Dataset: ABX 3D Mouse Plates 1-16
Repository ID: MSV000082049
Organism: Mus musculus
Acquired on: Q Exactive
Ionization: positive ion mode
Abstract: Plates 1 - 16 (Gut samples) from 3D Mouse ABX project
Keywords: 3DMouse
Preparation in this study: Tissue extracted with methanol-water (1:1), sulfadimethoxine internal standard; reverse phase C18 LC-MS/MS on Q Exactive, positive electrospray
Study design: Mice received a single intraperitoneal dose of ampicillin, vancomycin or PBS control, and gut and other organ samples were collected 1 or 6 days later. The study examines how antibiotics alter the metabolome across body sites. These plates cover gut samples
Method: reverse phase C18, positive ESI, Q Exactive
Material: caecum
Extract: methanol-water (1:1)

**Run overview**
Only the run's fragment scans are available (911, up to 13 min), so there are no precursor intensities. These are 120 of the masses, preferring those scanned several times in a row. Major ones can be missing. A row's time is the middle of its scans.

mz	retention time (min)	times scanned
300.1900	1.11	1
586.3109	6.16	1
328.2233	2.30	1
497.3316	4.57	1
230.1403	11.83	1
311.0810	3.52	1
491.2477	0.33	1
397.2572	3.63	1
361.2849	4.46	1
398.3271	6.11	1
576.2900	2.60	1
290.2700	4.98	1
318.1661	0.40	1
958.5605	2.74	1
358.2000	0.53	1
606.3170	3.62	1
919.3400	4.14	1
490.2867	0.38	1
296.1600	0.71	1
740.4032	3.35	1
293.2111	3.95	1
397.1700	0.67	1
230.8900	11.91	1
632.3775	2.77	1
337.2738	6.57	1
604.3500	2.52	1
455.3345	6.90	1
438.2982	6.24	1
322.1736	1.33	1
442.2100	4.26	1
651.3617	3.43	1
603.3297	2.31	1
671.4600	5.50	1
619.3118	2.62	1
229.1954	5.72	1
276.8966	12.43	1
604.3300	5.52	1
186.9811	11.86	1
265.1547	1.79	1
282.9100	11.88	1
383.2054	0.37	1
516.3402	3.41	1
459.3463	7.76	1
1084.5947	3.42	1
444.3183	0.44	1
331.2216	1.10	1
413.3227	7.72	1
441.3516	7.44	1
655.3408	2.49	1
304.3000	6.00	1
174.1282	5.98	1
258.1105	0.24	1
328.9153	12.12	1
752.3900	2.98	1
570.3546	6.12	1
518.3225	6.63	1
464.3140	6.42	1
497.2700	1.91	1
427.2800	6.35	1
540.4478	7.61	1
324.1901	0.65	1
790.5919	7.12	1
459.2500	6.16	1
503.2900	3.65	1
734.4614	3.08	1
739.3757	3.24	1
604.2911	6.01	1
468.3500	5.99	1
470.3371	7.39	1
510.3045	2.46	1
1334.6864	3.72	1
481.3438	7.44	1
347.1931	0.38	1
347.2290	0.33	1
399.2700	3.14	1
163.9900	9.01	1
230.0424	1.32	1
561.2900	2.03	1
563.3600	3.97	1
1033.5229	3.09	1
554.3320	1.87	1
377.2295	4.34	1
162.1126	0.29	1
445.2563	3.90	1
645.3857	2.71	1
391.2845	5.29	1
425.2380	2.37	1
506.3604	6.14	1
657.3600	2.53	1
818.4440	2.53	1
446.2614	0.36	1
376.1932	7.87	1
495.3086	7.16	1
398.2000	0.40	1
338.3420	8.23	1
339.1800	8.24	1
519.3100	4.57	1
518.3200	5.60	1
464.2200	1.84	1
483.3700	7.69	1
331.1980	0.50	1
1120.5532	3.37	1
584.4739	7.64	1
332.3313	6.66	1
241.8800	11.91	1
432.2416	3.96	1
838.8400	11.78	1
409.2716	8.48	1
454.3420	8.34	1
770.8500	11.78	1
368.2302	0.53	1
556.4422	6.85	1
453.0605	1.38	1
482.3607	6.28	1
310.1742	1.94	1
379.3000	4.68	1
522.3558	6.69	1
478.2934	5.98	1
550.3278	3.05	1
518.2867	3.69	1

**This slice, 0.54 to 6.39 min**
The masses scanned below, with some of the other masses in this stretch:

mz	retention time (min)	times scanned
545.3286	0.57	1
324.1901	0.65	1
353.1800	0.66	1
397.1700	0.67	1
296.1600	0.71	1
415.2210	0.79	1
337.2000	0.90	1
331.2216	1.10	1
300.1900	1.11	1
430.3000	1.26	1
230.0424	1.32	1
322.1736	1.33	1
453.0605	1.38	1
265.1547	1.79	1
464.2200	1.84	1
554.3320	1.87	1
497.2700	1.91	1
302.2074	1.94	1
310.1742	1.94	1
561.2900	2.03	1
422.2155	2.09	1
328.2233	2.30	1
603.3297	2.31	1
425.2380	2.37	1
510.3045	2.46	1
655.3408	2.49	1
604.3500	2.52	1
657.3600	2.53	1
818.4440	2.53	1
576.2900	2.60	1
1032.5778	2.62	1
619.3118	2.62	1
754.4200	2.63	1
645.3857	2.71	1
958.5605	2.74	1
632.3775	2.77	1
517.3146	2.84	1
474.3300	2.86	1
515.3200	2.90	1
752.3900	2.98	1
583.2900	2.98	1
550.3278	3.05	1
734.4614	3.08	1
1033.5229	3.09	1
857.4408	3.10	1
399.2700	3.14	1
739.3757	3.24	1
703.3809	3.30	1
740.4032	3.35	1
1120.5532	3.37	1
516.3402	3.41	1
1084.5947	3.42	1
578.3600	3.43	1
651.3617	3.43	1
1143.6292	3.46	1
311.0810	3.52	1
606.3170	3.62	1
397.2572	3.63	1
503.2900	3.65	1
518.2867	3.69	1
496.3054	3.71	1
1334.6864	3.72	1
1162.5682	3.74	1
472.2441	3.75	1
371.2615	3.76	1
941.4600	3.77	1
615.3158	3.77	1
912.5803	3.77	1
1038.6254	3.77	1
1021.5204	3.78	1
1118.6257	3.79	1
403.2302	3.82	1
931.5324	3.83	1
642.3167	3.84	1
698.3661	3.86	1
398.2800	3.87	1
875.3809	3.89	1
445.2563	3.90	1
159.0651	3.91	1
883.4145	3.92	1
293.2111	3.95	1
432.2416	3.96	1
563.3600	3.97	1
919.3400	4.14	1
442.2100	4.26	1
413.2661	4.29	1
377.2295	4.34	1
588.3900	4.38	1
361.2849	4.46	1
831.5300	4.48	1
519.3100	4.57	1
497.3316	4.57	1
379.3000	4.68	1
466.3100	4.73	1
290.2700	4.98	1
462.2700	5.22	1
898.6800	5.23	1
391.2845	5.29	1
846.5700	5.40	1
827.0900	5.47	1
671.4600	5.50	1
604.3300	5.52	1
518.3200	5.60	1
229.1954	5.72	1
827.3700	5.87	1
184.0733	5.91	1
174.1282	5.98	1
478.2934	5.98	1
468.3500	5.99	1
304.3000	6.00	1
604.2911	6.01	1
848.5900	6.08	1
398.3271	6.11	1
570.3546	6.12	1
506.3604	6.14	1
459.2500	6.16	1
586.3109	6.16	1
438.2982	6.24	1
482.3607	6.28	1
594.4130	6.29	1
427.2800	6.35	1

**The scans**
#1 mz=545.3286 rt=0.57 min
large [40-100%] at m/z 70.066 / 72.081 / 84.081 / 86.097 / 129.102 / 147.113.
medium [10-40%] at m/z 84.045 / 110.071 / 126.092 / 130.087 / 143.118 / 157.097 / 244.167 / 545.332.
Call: Likely formula C24H44N6O8 ([M+H]+, ion C24H45N6O8+).
Peak assignments: m/z 70.066 C4H8N+; m/z 72.081 C4H10N+; m/z 84.045 C4H6NO+; m/z 84.081 C5H10N+; m/z 86.097 C5H12N+; m/z 110.071 C5H8N3+; m/z 126.092 C7H12NO+; m/z 130.087 C6H12NO2+; m/z 143.118 C7H15N2O+; m/z 147.113 C6H15N2O2+; m/z 157.097 C7H13N2O2+; m/z 545.332 C24H45N6O8+ (precursor)

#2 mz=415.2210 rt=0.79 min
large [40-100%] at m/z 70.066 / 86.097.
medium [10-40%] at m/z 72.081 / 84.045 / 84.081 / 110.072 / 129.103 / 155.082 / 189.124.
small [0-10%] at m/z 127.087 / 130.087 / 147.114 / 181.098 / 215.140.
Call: Best ion formula, uncertain: C18H31N4O7+.
Peak assignments: m/z 70.066 C4H8N+; m/z 72.081 C4H10N+; m/z 84.045 C4H6NO+; m/z 84.081 C5H10N+; m/z 86.097 C5H12N+; m/z 110.072 C5H8N3+; m/z 127.087 C6H11N2O+; m/z 130.087 C6H12NO2+; m/z 147.114 C6H15N2O2+; m/z 155.082 C7H11N2O2+; m/z 181.098 C9H13N2O2+; m/z 189.124 C8H17N2O3+; m/z 215.140 C10H19N2O3+

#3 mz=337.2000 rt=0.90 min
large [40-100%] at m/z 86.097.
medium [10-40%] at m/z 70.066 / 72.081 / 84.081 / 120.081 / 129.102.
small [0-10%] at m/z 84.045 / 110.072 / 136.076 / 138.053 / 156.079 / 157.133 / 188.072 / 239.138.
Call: Small ions: 136.076 C8H10NO+, 120.081 C8H10N+, 86.097 C5H12N+, 84.081 C5H10N+, 84.045 C4H6NO+, 72.081 C4H10N+, 70.066 C4H8N+.

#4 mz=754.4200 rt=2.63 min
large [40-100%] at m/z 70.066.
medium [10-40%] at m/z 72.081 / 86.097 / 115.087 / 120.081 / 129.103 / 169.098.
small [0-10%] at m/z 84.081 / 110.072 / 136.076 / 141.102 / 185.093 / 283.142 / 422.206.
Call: Small ions: 169.098 C8H13N2O2+, 136.076 C8H10NO+, 120.081 C8H10N+, 115.087 C5H11N2O+, 110.072 C5H8N3+, 86.097 C5H12N+, 84.081 C5H10N+, 72.081 C4H10N+, 70.066 C4H8N+.

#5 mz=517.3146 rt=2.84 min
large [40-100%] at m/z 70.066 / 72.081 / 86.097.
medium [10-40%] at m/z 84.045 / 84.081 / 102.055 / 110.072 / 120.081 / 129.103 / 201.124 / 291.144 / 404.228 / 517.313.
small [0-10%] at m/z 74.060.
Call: Small ions: 120.081 C8H10N+, 110.072 C5H8N3+, 102.055 C4H8NO2+, 86.097 C5H12N+, 84.081 C5H10N+, 84.045 C4H6NO+, 74.060 C3H8NO+, 72.081 C4H10N+, 70.066 C4H8N+.

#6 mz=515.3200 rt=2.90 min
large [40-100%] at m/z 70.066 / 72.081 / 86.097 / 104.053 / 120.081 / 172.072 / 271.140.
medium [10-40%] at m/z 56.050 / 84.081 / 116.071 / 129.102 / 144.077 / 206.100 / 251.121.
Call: Best ion formula, uncertain: C23H43N6O7+.
Peak assignments: m/z 56.050 C3H6N+; m/z 70.066 C4H8N+; m/z 72.081 C4H10N+; m/z 84.081 C5H10N+; m/z 86.097 C5H12N+; m/z 116.071 C5H10NO2+; m/z 120.081 C8H10N+; m/z 144.077 C5H10N3O2+; m/z 172.072 C6H10N3O3+; m/z 271.140 C11H19N4O4+

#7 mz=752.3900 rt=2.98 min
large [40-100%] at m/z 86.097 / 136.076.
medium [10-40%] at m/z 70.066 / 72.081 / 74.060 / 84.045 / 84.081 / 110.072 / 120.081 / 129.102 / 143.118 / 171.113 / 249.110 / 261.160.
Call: Small ions: 171.113 C8H15N2O2+, 143.118 C7H15N2O+, 136.076 C8H10NO+, 120.081 C8H10N+, 110.072 C5H8N3+, 86.097 C5H12N+, 84.081 C5H10N+, 84.045 C4H6NO+, 74.060 C3H8NO+, 72.081 C4H10N+, 70.066 C4H8N+.

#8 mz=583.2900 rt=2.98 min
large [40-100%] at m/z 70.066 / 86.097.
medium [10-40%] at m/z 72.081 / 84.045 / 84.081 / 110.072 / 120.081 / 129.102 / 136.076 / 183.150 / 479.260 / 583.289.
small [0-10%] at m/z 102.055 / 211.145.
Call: Small ions: 136.076 C8H10NO+, 120.081 C8H10N+, 110.072 C5H8N3+, 102.055 C4H8NO2+, 86.097 C5H12N+, 84.081 C5H10N+, 84.045 C4H6NO+, 72.081 C4H10N+, 70.066 C4H8N+.

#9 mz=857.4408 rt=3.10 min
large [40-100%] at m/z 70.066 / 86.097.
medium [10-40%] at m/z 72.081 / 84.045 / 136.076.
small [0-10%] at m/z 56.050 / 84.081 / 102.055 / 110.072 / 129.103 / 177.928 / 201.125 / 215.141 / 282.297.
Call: Small ions: 136.076 C8H10NO+, 102.055 C4H8NO2+, 86.097 C5H12N+, 84.081 C5H10N+, 84.045 C4H6NO+, 72.081 C4H10N+, 70.066 C4H8N+, 56.050 C3H6N+.

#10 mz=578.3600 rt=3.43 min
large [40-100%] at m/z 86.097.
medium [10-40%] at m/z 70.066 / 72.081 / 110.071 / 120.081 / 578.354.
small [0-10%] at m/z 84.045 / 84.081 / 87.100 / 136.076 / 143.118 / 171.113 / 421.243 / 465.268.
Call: Tentative formulas, best first: C34H48N3O5+, score 0.16. Small ions: 171.113 C8H15N2O2+, 143.118 C7H15N2O+, 136.076 C8H10NO+, 120.081 C8H10N+, 110.071 C5H8N3+, 86.097 C5H12N+, 84.081 C5H10N+, 84.045 C4H6NO+, 72.081 C4H10N+, 70.066 C4H8N+.

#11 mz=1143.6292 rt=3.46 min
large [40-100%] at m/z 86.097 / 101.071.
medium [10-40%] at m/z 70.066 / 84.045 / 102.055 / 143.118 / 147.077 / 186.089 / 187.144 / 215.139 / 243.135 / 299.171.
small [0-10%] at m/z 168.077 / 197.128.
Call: Small ions: 147.077 C5H11N2O3+, 143.118 C7H15N2O+, 102.055 C4H8NO2+, 101.071 C4H9N2O+, 86.097 C5H12N+, 84.045 C4H6NO+, 70.066 C4H8N+.

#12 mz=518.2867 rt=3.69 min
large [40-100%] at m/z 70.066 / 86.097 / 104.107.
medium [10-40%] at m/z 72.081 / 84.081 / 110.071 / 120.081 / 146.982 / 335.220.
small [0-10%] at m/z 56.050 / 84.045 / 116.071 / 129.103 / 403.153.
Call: A weak lead: PC 15:0, C23H46NO8P, [M+Na]+. This scan alone may not settle the call.
Peak assignments: m/z 56.050 C3H6N+; m/z 70.066 C4H8N+; m/z 72.081 C4H10N+; m/z 84.045 C4H6NO+; m/z 84.081 C5H10N+; m/z 86.097 C5H12N+; m/z 104.107 C5H14NO+; m/z 116.071 C5H10NO2+; m/z 120.081 C8H10N+; m/z 146.982 C2H5NaO4P+; m/z 335.220 C18H32NaO4+

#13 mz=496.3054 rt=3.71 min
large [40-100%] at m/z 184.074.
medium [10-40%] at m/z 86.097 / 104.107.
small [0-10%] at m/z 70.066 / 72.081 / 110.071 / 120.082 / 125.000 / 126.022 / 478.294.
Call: Comes out with scan 12, and together they fit one molecule, C23H46NO8P, as [M+Na]+ there and [M+H]+ here. That would make the ion C23H47NO8P+.
Peak assignments: m/z 70.066 C4H8N+; m/z 86.097 C5H12N+; m/z 104.107 C5H14NO+; m/z 120.082 C8H10N+; m/z 125.000 C2H6O4P+; m/z 184.074 C5H15NO4P+

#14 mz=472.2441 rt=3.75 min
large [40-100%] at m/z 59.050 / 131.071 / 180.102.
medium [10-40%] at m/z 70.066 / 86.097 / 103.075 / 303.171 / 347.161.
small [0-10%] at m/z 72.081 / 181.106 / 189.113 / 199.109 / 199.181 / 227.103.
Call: Best ion formula, uncertain: C25H34N3O6+. Another ion of the same compound would help confirm this.
Peak assignments: m/z 59.050 C3H7O+; m/z 70.066 C4H8N+; m/z 72.081 C4H10N+; m/z 86.097 C5H12N+; m/z 103.075 C5H11O2+; m/z 131.071 C6H11O3+; m/z 180.102 C10H14NO2+; m/z 189.113 C9H17O4+; m/z 199.109 C9H15N2O3+; m/z 227.103 C10H15N2O4+; m/z 303.171 C17H23N2O3+; m/z 347.161 C18H23N2O5+

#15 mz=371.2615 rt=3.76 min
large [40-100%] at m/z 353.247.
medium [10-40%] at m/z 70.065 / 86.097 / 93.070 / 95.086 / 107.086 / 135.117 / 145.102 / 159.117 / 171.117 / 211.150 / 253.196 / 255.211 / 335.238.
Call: Small ions: 171.117 C13H15+, 159.117 C12H15+, 145.102 C11H13+, 135.117 C10H15+, 107.086 C8H11+, 95.086 C7H11+, 93.070 C7H9+, 86.097 C5H12N+, 70.065 C4H8N+.

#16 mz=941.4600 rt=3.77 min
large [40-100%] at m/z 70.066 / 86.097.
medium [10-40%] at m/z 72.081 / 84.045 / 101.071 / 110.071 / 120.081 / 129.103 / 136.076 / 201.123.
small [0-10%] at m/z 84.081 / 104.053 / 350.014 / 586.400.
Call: Small ions: 136.076 C8H10NO+, 120.081 C8H10N+, 110.071 C5H8N3+, 101.071 C4H9N2O+, 86.097 C5H12N+, 84.081 C5H10N+, 84.045 C4H6NO+, 72.081 C4H10N+, 70.066 C4H8N+.

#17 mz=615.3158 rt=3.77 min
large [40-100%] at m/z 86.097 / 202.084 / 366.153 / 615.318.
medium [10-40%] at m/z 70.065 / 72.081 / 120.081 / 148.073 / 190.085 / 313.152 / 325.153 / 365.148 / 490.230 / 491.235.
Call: Tentatively Urobilinogen, CCC1=C(C)C(Cc2[nH]c(Cc3[nH]c(CC4NC(=O)C(C)=C4CC)c(C)c3CCC(=O)O)c(CCC(=O)O)c2C)NC1=O (C33H44N4O6, [M+Na]+). Likely class: Tetrapyrroles and derivatives.
Peak assignments: m/z 70.065 C4H8N+; m/z 72.081 C4H10N+; m/z 86.097 C5H12N+; m/z 120.081 C8H10N+; m/z 148.073 C7H11NNaO+; m/z 190.085 C9H13NNaO2+; m/z 202.084 C10H13NNaO2+; m/z 365.148 C19H22N2NaO4+; m/z 490.230 C26H33N3NaO5+; m/z 491.235 C32H31N2O3+; m/z 615.318 C33H44N4NaO6+ (precursor)
Possible structures for C33H44N4O6 [M+Na]+ (probability): Urobilinogen, CCC1=C(C)C(Cc2[nH]c(Cc3[nH]c(CC4NC(=O)C(C)=C4CC)c(C)c3CCC(=O)O)c(CCC(=O)O)c2C)NC1=O: 0.61; CCC1=C(C)C(Cc2[nH]c(Cc3[nH]c(CC4NC(=O)C(CC)=C4C)c(C)c3CCC(=O)O)c(CCC(=O)O)c2C)NC1=O: 0.04; none of these: 0.35

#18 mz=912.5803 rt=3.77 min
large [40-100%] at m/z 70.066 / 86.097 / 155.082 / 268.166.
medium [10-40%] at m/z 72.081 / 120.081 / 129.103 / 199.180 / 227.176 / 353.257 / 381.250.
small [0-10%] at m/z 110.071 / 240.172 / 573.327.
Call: Small ions: 155.082 C7H11N2O2+, 120.081 C8H10N+, 110.071 C5H8N3+, 86.097 C5H12N+, 72.081 C4H10N+, 70.066 C4H8N+.

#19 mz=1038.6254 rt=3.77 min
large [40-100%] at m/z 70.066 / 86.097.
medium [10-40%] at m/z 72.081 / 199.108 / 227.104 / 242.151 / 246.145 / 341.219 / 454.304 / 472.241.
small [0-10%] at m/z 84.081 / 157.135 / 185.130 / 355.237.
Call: Small ions: 86.097 C5H12N+, 84.081 C5H10N+, 72.081 C4H10N+, 70.066 C4H8N+.

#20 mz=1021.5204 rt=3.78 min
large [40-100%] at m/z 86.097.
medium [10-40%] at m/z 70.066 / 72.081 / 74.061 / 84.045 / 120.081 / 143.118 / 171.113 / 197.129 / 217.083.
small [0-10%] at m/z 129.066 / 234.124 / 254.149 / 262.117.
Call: Best ion formula, uncertain: C46H73N10O16+.
Peak assignments: m/z 70.066 C4H8N+; m/z 72.081 C4H10N+; m/z 74.061 C3H8NO+; m/z 84.045 C4H6NO+; m/z 86.097 C5H12N+; m/z 120.081 C8H10N+; m/z 129.066 C5H9N2O2+; m/z 143.118 C7H15N2O+; m/z 171.113 C8H15N2O2+; m/z 197.129 C10H17N2O2+; m/z 234.124 C12H16N3O2+; m/z 262.117 C9H12N9O+

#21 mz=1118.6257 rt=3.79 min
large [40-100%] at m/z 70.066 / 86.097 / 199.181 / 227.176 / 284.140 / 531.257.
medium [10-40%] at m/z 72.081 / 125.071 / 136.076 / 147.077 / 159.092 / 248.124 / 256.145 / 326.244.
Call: Likely formula C56H83N11O13 ([M+H]+, ion C56H84N11O13+). Likely class: Polypeptides.
Peak assignments: m/z 70.066 C4H8N+; m/z 72.081 C4H10N+; m/z 86.097 C5H12N+; m/z 125.071 C6H9N2O+; m/z 136.076 C8H10NO+; m/z 147.077 C5H11N2O3+; m/z 159.092 C10H11N2+; m/z 199.181 C11H23N2O+; m/z 227.176 C12H23N2O2+; m/z 248.124 C9H18N3O5+; m/z 256.145 C15H18N3O+; m/z 284.140 C16H18N3O2+; m/z 326.244 C17H32N3O3+
Possible structures for C56H83N11O13 [M+H]+ (probability): CC(C)CC(N)C(=O)NC(CC(C)C)C(=O)NC(C(=O)NC(C(=O)NC(Cc1ccc(O)cc1)C(=O)N1CCCC1C(=O)NC(Cc1c[nH]c2ccccc12)C(=O)NC(C(=O)NC(CCC(N)=O)C(=O)O)C(C)O)C(C)C)C(C)C (in silico): 0.16; none of these: 0.84

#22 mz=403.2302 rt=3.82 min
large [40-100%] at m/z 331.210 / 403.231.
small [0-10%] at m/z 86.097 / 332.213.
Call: Likely formula C18H36O8 ([M+Na]+, ion C18H36NaO8+). This scan alone may not settle the call.
Peak assignments: m/z 331.210 C15H32NaO6+ (loss of C3H4O2); m/z 403.231 C18H36NaO8+ (precursor)
Possible structures for C18H36O8 [M+Na]+ (probability): CC(O)COC(C)COC(C)COC(C)COC(C)COCCC(=O)O: 0.23; CCC(C)COCCOCCOCCOCCOCCOCCC(=O)O: 0.09; none of these: 0.68

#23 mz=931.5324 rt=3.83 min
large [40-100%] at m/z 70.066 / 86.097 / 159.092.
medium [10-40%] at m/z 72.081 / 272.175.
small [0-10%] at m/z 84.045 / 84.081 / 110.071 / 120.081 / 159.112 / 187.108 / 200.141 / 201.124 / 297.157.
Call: Small ions: 159.092 C10H11N2+, 120.081 C8H10N+, 110.071 C5H8N3+, 86.097 C5H12N+, 84.081 C5H10N+, 84.045 C4H6NO+, 72.081 C4H10N+, 70.066 C4H8N+.

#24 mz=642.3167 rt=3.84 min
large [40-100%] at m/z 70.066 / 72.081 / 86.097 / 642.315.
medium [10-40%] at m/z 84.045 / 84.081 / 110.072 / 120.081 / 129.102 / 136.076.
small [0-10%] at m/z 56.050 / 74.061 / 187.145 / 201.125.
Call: Small ions: 136.076 C8H10NO+, 120.081 C8H10N+, 110.072 C5H8N3+, 86.097 C5H12N+, 84.081 C5H10N+, 84.045 C4H6NO+, 74.061 C3H8NO+, 72.081 C4H10N+, 70.066 C4H8N+, 56.050 C3H6N+.

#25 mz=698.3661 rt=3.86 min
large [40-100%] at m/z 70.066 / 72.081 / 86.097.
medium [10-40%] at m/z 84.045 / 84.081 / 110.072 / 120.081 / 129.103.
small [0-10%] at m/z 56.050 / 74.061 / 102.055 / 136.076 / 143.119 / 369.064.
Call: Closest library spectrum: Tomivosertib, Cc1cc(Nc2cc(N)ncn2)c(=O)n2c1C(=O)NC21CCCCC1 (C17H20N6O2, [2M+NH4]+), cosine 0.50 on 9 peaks; too weak to name it. Small ions: 143.119 C7H15N2O+, 136.076 C8H10NO+, 120.081 C8H10N+, 110.072 C5H8N3+, 102.055 C4H8NO2+, 86.097 C5H12N+, 84.081 C5H10N+, 84.045 C4H6NO+, 74.061 C3H8NO+, 72.081 C4H10N+, 70.066 C4H8N+, 56.050 C3H6N+.

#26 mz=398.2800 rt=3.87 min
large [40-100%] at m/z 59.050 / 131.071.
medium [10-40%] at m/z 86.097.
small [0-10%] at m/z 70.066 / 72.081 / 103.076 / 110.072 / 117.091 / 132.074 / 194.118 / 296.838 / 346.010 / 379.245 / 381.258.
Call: Small ions: 131.071 C6H11O3+, 117.091 C6H13O2+, 103.076 C5H11O2+, 86.097 C5H12N+, 72.081 C4H10N+, 70.066 C4H8N+, 59.050 C3H7O+.

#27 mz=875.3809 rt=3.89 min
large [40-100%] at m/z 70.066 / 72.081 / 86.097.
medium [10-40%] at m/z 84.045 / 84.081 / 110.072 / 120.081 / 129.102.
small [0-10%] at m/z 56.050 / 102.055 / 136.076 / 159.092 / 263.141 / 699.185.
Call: Small ions: 159.092 C10H11N2+, 136.076 C8H10NO+, 120.081 C8H10N+, 110.072 C5H8N3+, 102.055 C4H8NO2+, 86.097 C5H12N+, 84.081 C5H10N+, 84.045 C4H6NO+, 72.081 C4H10N+, 70.066 C4H8N+, 56.050 C3H6N+.

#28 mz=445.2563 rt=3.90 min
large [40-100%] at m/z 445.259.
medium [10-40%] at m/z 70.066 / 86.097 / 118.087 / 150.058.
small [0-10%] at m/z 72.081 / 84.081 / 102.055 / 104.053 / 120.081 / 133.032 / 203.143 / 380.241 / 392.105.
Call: Small ions: 120.081 C8H10N+, 118.087 C5H12NO2+, 102.055 C4H8NO2+, 86.097 C5H12N+, 84.081 C5H10N+, 72.081 C4H10N+, 70.066 C4H8N+.

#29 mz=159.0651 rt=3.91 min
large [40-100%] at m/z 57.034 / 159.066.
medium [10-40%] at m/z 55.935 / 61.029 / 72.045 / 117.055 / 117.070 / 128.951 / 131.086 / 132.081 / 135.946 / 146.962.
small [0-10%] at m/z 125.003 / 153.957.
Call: Likely formula C7H10O4 ([M+H]+, ion C7H11O4+).

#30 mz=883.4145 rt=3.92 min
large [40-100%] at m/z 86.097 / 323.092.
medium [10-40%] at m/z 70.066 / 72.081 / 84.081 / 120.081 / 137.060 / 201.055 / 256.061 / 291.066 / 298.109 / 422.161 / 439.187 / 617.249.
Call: Small ions: 120.081 C8H10N+, 86.097 C5H12N+, 84.081 C5H10N+, 72.081 C4H10N+, 70.066 C4H8N+.

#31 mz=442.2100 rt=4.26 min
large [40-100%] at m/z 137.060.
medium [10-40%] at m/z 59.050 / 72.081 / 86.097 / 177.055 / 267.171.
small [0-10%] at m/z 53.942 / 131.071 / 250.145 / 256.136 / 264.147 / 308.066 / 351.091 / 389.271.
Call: Small ions: 131.071 C6H11O3+, 86.097 C5H12N+, 72.081 C4H10N+, 59.050 C3H7O+.

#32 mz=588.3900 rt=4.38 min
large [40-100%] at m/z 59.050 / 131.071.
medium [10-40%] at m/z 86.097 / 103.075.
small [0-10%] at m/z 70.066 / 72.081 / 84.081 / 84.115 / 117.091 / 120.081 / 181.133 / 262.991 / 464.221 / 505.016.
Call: Tentative formulas, best first: C34H54NO7+, score 0.83. Under C34H54NO7+: assigned ions: 131.071 C6H11O3+, 103.075 C5H11O2+, 86.097 C5H12N+, 72.081 C4H10N+, 70.066 C4H8N+, 59.050 C3H7O+.

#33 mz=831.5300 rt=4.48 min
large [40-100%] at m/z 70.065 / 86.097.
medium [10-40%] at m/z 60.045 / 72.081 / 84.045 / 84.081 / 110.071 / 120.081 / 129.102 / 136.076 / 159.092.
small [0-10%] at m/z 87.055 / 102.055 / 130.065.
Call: Small ions: 159.092 C10H11N2+, 136.076 C8H10NO+, 130.065 C9H8N+, 120.081 C8H10N+, 110.071 C5H8N3+, 102.055 C4H8NO2+, 87.055 C3H7N2O+, 86.097 C5H12N+, 84.081 C5H10N+, 84.045 C4H6NO+, 72.081 C4H10N+, 70.065 C4H8N+, 60.045 C2H6NO+.

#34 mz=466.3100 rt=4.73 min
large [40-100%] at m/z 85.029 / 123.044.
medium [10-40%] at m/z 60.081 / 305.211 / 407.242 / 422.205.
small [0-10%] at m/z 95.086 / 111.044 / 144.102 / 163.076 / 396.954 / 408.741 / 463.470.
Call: Tentative formulas, best first: C25H44N3O3S+, score 0.57. Top candidate: [M+H]+ of C25H43N3O3S. Under C25H44N3O3S+: assigned ions: 305.211 C19H29O3+, 123.044 C7H7O2+, 85.029 C4H5O2+, 60.081 C3H10N+.

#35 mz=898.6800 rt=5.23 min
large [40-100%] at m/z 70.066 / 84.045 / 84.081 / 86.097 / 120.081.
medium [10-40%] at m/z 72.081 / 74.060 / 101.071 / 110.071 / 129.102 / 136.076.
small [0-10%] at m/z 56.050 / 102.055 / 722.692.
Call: Small ions: 136.076 C8H10NO+, 120.081 C8H10N+, 110.071 C5H8N3+, 102.055 C4H8NO2+, 101.071 C4H9N2O+, 86.097 C5H12N+, 84.081 C5H10N+, 84.045 C4H6NO+, 74.060 C3H8NO+, 72.081 C4H10N+, 70.066 C4H8N+, 56.050 C3H6N+.

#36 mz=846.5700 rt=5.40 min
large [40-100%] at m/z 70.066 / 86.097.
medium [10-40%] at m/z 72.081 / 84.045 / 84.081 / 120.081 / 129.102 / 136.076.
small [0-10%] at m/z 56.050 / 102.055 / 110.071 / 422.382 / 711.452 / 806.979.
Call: Small ions: 136.076 C8H10NO+, 120.081 C8H10N+, 110.071 C5H8N3+, 102.055 C4H8NO2+, 86.097 C5H12N+, 84.081 C5H10N+, 84.045 C4H6NO+, 72.081 C4H10N+, 70.066 C4H8N+, 56.050 C3H6N+.

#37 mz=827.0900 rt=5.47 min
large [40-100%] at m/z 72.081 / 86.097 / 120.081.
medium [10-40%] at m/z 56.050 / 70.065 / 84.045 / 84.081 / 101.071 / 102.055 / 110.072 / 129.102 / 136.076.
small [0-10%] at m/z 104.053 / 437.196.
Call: Small ions: 136.076 C8H10NO+, 120.081 C8H10N+, 110.072 C5H8N3+, 102.055 C4H8NO2+, 101.071 C4H9N2O+, 86.097 C5H12N+, 84.081 C5H10N+, 84.045 C4H6NO+, 72.081 C4H10N+, 70.065 C4H8N+, 56.050 C3H6N+.

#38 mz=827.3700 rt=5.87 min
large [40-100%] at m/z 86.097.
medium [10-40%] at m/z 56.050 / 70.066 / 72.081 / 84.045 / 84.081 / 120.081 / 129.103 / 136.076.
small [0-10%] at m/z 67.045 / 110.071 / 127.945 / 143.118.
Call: Small ions: 136.076 C8H10NO+, 120.081 C8H10N+, 110.071 C5H8N3+, 86.097 C5H12N+, 84.081 C5H10N+, 84.045 C4H6NO+, 72.081 C4H10N+, 70.066 C4H8N+, 56.050 C3H6N+.

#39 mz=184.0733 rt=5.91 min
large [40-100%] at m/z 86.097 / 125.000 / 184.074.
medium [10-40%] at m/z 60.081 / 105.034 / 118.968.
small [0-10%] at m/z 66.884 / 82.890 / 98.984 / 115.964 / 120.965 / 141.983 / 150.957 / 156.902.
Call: Tentatively Phosphocholine, C[N+](C)(C)CCOP(=O)([O-])O (C5H15NO4P, [M]+).
Peak assignments: m/z 60.081 C3H10N+; m/z 86.097 C5H12N+ (loss of H3PO4); m/z 98.984 H4O4P+ (loss of C5H11N); m/z 125.000 C2H6O4P+ (loss of C3H9N); m/z 184.074 C5H15NO4P+ (precursor)
Possible structures for C5H14NO4P [M]+ (probability): Phosphocholine, C[N+](C)(C)CCOP(=O)([O-])O: 0.55; none of these: 0.45

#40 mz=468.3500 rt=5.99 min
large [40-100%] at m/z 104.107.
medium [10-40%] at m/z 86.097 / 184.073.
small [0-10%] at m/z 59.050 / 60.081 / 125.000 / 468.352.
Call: Small ions: 104.107 C5H14NO+, 86.097 C5H12N+.

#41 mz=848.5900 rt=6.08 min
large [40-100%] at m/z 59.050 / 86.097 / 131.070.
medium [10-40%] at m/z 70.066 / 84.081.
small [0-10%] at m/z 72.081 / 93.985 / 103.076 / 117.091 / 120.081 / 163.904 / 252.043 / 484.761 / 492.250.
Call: Small ions: 131.070 C6H11O3+, 120.081 C8H10N+, 117.091 C6H13O2+, 103.076 C5H11O2+, 86.097 C5H12N+, 84.081 C5H10N+, 72.081 C4H10N+, 70.066 C4H8N+, 59.050 C3H7O+.

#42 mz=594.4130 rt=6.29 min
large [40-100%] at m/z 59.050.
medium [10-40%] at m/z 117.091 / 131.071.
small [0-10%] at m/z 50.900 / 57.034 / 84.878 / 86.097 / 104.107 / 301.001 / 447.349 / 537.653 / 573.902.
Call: Tentative formulas, best first: C30H61NO8P+, score 0.64. Top candidate: [M+H]+ of C30H60NO8P. Under C30H61NO8P+: fragments: 447.349 C28H47O4+, 131.071 C6H11O3+, 117.091 C6H13O2+, 104.107 C5H14NO+, 86.097 C5H12N+, 59.050 C3H7O+, 57.034 C3H5O+.

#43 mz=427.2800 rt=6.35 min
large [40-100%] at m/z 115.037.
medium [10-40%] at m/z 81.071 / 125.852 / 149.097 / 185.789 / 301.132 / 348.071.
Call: Small ions: 149.097 C10H13O+, 81.071 C6H9+.

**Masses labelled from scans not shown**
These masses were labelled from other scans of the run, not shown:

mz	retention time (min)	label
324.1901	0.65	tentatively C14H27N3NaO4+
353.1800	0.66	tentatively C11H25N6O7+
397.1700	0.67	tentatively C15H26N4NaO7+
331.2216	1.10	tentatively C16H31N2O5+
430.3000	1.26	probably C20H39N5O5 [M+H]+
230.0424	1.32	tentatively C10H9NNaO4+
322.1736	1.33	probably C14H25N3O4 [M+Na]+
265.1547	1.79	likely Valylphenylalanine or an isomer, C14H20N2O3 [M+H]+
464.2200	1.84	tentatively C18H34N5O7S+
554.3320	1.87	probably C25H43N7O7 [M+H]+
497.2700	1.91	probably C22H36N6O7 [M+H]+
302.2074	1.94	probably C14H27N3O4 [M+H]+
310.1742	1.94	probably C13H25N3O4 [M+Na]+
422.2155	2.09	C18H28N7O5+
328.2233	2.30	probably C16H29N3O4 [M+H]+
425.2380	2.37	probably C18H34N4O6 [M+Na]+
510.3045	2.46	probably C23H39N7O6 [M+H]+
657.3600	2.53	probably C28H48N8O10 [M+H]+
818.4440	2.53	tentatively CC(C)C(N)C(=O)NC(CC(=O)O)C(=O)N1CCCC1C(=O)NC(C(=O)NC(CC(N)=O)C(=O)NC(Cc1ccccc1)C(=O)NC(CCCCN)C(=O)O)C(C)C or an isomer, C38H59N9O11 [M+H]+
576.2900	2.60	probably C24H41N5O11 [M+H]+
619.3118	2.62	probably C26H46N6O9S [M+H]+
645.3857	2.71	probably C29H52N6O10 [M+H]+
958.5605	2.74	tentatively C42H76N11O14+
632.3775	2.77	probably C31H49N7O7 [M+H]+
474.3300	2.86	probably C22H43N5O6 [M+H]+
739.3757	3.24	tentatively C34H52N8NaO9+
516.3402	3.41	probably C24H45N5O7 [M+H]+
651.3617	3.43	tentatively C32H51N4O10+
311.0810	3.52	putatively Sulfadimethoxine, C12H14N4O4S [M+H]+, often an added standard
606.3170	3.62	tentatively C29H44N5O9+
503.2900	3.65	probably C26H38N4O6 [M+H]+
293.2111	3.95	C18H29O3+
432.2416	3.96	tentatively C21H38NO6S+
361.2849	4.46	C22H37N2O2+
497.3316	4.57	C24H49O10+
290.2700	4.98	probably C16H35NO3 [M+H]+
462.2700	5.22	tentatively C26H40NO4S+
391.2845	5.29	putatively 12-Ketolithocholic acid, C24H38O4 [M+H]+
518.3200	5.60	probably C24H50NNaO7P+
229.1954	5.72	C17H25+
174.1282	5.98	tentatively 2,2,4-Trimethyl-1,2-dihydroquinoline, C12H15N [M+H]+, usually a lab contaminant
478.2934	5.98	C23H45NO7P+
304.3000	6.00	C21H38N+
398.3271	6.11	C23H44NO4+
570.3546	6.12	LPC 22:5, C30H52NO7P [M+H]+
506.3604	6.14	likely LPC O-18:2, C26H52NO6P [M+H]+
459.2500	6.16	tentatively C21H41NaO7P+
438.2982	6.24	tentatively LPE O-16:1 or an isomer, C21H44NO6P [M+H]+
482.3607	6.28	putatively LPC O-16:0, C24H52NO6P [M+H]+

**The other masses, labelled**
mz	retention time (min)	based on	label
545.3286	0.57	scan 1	probably C24H44N6O8 [M+H]+
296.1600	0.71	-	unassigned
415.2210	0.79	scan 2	tentatively C18H31N4O7+
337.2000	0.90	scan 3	unassigned
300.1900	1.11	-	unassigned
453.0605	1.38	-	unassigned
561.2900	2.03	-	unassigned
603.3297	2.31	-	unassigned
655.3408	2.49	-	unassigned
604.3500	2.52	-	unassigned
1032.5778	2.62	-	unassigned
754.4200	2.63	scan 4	unassigned
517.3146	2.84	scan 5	unassigned
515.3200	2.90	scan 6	tentatively C23H43N6O7+
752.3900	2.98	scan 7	unassigned
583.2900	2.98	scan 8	unassigned
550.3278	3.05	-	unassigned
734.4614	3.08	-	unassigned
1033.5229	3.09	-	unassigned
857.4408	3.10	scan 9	unassigned
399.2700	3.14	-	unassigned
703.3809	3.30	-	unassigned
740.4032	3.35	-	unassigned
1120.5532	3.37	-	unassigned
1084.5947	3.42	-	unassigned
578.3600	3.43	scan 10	unassigned
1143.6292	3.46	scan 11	unassigned
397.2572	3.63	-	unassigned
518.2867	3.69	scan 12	tentatively PC 15:0, C23H46NO8P [M+Na]+
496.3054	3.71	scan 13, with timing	probably [M+H]+ of the molecule that gives 518.2867 (tentatively PC 15:0)
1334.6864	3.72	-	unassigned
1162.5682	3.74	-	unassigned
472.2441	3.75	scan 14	tentatively C25H34N3O6+
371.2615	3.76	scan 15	unassigned
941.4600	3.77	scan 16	unassigned
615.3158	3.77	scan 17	tentatively Urobilinogen, C33H44N4O6 [M+Na]+
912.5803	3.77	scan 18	unassigned
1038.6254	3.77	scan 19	unassigned
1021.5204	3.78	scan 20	tentatively C46H73N10O16+
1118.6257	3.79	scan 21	probably C56H83N11O13 [M+H]+
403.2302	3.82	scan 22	probably C18H36O8 [M+Na]+
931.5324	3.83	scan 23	unassigned
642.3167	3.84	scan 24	unassigned
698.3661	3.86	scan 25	unassigned
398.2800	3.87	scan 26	unassigned
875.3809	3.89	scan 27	unassigned
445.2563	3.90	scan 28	unassigned
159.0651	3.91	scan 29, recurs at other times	probably C7H10O4 [M+H]+ (perhaps background, or a peak's tail)
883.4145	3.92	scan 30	unassigned
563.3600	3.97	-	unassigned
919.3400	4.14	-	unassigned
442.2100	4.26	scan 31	unassigned
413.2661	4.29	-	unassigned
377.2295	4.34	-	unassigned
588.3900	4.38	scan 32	unassigned
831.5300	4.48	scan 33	unassigned
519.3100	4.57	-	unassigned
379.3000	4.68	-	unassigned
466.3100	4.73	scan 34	unassigned
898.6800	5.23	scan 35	unassigned
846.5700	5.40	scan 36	unassigned
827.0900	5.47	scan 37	unassigned
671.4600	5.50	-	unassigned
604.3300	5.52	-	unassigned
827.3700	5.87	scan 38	unassigned
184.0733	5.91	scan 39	tentatively Phosphocholine, C5H15NO4P [M]+
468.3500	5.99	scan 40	unassigned
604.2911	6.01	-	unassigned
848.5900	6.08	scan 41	unassigned
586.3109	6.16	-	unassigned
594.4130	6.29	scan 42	unassigned
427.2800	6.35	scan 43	unassigned

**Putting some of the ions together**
- At 3.69 min, 2 masses probably come from one molecule, tentatively PC 15:0 (C23H46NO8P): 518.2867 [M+Na]+ and 496.3054 [M+H]+.